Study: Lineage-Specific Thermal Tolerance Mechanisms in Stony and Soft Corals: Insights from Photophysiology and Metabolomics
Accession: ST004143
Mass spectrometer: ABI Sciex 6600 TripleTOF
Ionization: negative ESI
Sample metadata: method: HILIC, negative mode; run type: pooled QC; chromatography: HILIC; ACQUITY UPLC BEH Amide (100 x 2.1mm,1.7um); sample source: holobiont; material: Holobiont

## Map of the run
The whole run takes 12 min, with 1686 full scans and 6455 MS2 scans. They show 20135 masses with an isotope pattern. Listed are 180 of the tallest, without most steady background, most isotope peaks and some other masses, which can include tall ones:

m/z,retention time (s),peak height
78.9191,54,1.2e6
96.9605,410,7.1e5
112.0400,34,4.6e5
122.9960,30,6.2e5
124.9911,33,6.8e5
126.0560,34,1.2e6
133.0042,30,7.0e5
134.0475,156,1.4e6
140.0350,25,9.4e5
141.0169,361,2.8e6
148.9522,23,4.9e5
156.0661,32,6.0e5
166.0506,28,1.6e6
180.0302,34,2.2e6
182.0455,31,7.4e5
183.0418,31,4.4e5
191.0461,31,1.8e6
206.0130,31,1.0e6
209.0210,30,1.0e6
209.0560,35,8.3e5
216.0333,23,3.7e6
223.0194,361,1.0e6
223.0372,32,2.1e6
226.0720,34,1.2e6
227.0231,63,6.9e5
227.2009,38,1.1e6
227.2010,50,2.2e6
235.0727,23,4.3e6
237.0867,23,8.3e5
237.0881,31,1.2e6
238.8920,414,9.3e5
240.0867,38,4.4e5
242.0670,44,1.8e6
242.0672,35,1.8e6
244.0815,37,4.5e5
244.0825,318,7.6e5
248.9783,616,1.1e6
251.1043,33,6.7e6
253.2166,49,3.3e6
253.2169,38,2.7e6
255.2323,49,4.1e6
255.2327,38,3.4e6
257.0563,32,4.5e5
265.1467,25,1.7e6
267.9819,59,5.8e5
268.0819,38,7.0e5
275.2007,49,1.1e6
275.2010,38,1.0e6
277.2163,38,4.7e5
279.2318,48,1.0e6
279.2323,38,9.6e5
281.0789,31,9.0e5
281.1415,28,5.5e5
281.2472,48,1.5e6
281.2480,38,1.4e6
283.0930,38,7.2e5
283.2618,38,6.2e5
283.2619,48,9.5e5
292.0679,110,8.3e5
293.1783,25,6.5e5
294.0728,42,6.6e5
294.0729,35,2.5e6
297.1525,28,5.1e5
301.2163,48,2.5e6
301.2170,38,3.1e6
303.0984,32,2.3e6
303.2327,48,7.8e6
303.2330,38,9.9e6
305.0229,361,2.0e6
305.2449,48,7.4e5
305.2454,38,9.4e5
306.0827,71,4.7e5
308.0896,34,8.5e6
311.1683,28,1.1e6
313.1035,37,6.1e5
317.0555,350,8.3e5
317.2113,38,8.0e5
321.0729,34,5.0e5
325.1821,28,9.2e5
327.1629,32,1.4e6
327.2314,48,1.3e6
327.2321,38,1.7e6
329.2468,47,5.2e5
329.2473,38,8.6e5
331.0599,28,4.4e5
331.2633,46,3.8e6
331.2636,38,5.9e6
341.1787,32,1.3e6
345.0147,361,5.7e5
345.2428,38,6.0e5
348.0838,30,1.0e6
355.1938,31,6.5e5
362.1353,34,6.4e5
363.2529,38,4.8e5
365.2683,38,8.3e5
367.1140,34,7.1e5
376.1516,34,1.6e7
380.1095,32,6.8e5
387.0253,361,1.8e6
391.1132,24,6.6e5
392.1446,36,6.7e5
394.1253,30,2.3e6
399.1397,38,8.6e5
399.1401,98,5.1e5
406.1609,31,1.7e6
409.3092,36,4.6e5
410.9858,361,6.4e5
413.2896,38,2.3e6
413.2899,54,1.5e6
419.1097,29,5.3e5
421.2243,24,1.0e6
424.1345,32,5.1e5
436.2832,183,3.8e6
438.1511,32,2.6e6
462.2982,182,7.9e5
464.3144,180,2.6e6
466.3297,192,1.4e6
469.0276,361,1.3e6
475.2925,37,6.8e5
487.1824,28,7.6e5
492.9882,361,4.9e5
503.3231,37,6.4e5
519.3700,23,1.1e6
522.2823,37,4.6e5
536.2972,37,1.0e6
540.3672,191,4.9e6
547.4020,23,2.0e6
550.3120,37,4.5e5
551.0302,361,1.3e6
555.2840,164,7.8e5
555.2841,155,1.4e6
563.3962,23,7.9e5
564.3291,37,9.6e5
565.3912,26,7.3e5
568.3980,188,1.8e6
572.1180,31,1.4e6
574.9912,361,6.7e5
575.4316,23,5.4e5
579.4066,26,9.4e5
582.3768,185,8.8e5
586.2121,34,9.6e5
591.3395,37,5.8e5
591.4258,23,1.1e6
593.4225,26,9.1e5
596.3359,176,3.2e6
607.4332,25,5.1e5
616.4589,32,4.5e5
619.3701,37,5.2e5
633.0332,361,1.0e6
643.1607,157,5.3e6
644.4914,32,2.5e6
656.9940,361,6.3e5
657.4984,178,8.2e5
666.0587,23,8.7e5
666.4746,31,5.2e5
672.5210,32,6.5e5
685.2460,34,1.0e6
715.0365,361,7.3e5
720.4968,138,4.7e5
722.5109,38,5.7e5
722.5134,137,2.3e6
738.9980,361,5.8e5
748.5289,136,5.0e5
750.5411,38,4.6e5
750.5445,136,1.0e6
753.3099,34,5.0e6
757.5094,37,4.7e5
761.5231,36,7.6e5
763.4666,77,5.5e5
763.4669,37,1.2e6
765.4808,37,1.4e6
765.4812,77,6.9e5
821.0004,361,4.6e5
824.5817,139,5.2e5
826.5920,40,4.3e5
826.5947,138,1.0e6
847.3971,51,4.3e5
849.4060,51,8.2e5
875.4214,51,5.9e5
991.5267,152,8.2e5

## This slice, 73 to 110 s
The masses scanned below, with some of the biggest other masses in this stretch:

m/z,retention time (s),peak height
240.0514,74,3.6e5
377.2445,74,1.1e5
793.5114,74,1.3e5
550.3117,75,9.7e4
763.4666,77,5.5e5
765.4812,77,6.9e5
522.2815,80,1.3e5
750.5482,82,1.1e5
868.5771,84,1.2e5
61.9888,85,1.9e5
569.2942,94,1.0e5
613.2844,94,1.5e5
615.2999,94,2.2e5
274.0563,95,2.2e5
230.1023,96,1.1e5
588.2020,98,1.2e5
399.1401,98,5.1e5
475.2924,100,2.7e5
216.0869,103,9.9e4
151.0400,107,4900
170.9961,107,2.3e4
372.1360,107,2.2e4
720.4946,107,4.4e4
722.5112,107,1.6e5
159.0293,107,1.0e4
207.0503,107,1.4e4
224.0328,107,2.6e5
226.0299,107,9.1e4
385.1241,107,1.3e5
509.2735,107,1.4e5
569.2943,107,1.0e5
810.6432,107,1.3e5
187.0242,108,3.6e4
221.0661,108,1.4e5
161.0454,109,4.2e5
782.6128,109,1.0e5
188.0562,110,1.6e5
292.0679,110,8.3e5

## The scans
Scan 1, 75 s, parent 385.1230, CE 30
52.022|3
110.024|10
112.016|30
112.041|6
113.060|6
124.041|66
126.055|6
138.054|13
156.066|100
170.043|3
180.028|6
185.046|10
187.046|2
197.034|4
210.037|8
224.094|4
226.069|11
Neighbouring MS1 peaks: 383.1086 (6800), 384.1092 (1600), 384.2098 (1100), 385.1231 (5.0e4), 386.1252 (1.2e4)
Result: Formula candidates: C16H21N2O9-, score 0.28. Small ions: 112.041 C5H6NO2-.

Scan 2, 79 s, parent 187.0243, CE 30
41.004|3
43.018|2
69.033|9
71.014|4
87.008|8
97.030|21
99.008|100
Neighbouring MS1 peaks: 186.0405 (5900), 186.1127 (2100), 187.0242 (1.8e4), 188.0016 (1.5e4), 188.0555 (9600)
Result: The ion is C7H7O6-. (p = 1.00).
Assigned peaks: 71.014: C3H3O2-; 87.008: C3H3O3-; 97.030: C5H5O2- (C2H2O4 lost); 99.008: C4H3O3- (C3H4O3 lost)

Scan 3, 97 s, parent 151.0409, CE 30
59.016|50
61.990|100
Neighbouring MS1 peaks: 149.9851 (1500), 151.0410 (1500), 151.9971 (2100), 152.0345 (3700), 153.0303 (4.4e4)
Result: The ion is C8H7O3-. This scan alone may not settle the call. Much of the strong signal is not assigned to this ion.

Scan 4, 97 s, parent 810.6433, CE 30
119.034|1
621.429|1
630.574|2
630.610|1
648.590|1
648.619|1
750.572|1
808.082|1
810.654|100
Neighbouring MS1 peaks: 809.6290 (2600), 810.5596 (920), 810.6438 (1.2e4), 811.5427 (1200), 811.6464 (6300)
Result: Probably HexCer 41:2;O3, C47H89NO9, as [M-H]-. (p = 0.74).
Assigned peaks: 119.034: C4H7O4-; 648.590: C41H78NO4-; 810.654: C47H88NO9- (precursor)

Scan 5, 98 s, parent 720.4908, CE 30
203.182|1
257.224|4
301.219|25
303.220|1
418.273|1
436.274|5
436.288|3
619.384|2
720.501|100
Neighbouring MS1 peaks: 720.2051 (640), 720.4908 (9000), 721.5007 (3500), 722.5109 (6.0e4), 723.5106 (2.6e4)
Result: Ion C41H71NO7P-, likely [M-H]- of C41H72NO7P; structure open. (p = 0.98). Class: Glycerophospholipids.
Assigned peaks: 301.219: C20H29O2-; 418.273: C21H41NO5P-; 720.501: C41H71NO7P- (precursor)

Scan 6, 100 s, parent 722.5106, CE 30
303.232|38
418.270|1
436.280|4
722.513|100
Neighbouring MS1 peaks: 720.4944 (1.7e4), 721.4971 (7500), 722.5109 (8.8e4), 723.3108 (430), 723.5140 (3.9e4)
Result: Ion C41H73NO7P-, likely [M-H]- of C41H74NO7P; structure open. (p = 0.98). Class: Glycerophospholipids.
Assigned peaks: 303.232: C20H31O2-; 436.280: C21H43NO6P-; 722.513: C41H73NO7P- (precursor)

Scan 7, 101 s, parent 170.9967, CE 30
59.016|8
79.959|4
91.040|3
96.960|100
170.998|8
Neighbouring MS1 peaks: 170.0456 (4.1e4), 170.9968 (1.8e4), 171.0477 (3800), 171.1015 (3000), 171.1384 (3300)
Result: The ion is C3H7O6S-. (p = 1.00). Class: Organic sulfuric acids and derivatives.
Assigned peaks: 96.960: HO4S- (C3H6O2 lost); 170.998: C3H7O6S- (precursor)

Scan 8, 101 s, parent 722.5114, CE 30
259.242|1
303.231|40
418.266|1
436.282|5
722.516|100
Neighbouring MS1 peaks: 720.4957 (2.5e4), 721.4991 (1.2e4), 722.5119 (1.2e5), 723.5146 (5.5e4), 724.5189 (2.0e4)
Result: Ion C41H73NO7P-, likely [M-H]- of C41H74NO7P; structure open. (p = 0.98). Class: Glycerophospholipids.
Assigned peaks: 303.231: C20H31O2-; 436.282: C21H43NO6P-; 722.516: C41H73NO7P- (precursor)

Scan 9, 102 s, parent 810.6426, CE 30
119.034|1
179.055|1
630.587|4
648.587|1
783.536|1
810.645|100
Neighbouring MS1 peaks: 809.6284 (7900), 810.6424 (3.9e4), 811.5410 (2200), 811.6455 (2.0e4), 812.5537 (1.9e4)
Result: Lipid HexCer 41:2;O3 (C47H89NO9, [M-H]-); chains and positions are not fixed. (p = 0.96).
Assigned peaks: 119.034: C4H7O4-; 179.055: C6H11O6-; 630.587: C41H76NO3-; 810.645: C47H88NO9- (precursor)

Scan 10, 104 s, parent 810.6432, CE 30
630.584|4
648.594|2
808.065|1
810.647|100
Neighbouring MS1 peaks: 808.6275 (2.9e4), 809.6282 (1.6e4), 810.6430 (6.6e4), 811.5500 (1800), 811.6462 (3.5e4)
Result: Ion C47H88NO9-, likely [M-H]- of C47H89NO9; structure open. (p = 0.98). Class: Sphingolipids.
Assigned peaks: 630.584: C41H76NO3-; 648.594: C41H78NO4-; 810.647: C47H88NO9- (precursor)

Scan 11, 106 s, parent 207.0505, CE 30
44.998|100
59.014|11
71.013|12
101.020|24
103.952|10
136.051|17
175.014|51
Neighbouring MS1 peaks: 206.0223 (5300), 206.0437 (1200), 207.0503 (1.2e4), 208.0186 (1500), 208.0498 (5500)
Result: Tentative composition C7H11O7-. (p = 0.75).
Assigned peaks: 44.998: CHO2-; 59.014: C2H3O2-; 71.013: C3H3O2-

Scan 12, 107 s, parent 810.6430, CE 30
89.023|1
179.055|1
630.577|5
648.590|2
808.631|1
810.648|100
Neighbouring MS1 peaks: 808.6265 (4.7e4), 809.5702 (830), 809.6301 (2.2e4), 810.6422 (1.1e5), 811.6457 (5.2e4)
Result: Lipid HexCer 41:2;O3 (C47H89NO9, [M-H]-); chains and positions are not fixed. (p = 0.98).
Assigned peaks: 89.023: C3H5O3-; 179.055: C6H11O6-; 648.590: C41H78NO4-; 810.648: C47H88NO9- (precursor)

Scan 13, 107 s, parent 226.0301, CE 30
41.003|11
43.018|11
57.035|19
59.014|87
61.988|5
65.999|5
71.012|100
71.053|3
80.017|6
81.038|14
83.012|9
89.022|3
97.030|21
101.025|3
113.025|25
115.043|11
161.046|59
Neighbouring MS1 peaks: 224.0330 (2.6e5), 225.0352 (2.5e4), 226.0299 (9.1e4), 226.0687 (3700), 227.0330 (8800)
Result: Tentative composition C7H11ClNO5-. The selected precursor is its M+2 isotope peak. (p = 0.64)

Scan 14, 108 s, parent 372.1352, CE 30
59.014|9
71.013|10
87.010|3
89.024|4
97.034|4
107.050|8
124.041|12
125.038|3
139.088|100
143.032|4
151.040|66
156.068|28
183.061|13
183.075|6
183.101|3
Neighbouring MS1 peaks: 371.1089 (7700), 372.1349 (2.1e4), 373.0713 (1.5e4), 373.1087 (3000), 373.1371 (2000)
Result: Formula candidates: C19H19FN3O4-, score 0.12. Small ions: 71.013 C3H3O2-, 59.014 C2H3O2-.

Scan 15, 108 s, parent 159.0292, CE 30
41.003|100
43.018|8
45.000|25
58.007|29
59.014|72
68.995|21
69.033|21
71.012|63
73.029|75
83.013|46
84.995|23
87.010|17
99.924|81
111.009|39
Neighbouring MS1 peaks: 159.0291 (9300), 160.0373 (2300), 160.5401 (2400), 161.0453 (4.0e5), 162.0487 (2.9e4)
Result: The ion is C6H7O5-. (p = 1.00).
Assigned peaks: 41.003: C2HO-; 43.018: C2H3O-; 59.014: C2H3O2-; 71.012: C3H3O2- (C3H4O3 lost); 73.029: C3H5O2- (C3H2O3 lost); 83.013: C4H3O2- (C2H4O3 lost); 87.010: C3H3O3- (C3H4O2 lost); 111.009: C5H3O3- (CH4O2 lost)

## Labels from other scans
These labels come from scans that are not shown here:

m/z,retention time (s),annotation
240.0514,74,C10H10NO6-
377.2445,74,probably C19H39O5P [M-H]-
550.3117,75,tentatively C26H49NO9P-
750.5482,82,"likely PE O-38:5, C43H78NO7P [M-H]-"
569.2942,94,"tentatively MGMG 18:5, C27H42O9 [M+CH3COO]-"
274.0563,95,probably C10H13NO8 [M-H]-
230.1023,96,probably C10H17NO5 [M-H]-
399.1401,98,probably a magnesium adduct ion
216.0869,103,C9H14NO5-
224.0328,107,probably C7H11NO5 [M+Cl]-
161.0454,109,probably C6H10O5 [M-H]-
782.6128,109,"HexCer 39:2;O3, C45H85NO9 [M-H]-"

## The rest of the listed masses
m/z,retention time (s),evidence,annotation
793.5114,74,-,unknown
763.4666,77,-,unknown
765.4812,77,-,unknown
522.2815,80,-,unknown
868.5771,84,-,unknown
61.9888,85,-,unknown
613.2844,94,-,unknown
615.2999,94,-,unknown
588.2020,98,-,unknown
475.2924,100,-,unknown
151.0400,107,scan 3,probably C8H7O3- (the spectrum may be mixed)
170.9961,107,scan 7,C3H7O6S-
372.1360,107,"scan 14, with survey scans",probably an isotope peak of 369.1288
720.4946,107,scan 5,probably C41H72NO7P [M-H]-
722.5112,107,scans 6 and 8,probably C41H74NO7P [M-H]-
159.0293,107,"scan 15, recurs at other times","C6H7O5- (perhaps background, or a peak's tail)"
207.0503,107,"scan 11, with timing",probably [M+HCOO]- of the molecule that gives 161.0454 (C6H10O5)
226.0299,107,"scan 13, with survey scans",probably an isotope peak of 224.0328
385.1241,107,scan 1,unknown
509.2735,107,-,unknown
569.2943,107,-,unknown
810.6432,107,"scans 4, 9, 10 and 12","likely HexCer 41:2;O3, C47H89NO9 [M-H]-"
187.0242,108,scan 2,C7H7O6-
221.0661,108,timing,probably [M+CH3COO]- of the molecule that gives 161.0454 (C6H10O5)
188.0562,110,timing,probably [M-H]- of the molecule that gives 224.0328 (C7H11NO5)
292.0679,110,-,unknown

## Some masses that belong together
- At 107 s, 2 masses probably come from one molecule, C7H11NO5: 224.0328 [M+Cl]- and 188.0562 [M-H]-.
- At 109 s, 3 masses probably come from one molecule, C6H10O5: 161.0454 [M-H]-, 207.0503 [M+HCOO]- and 221.0661 [M+CH3COO]-.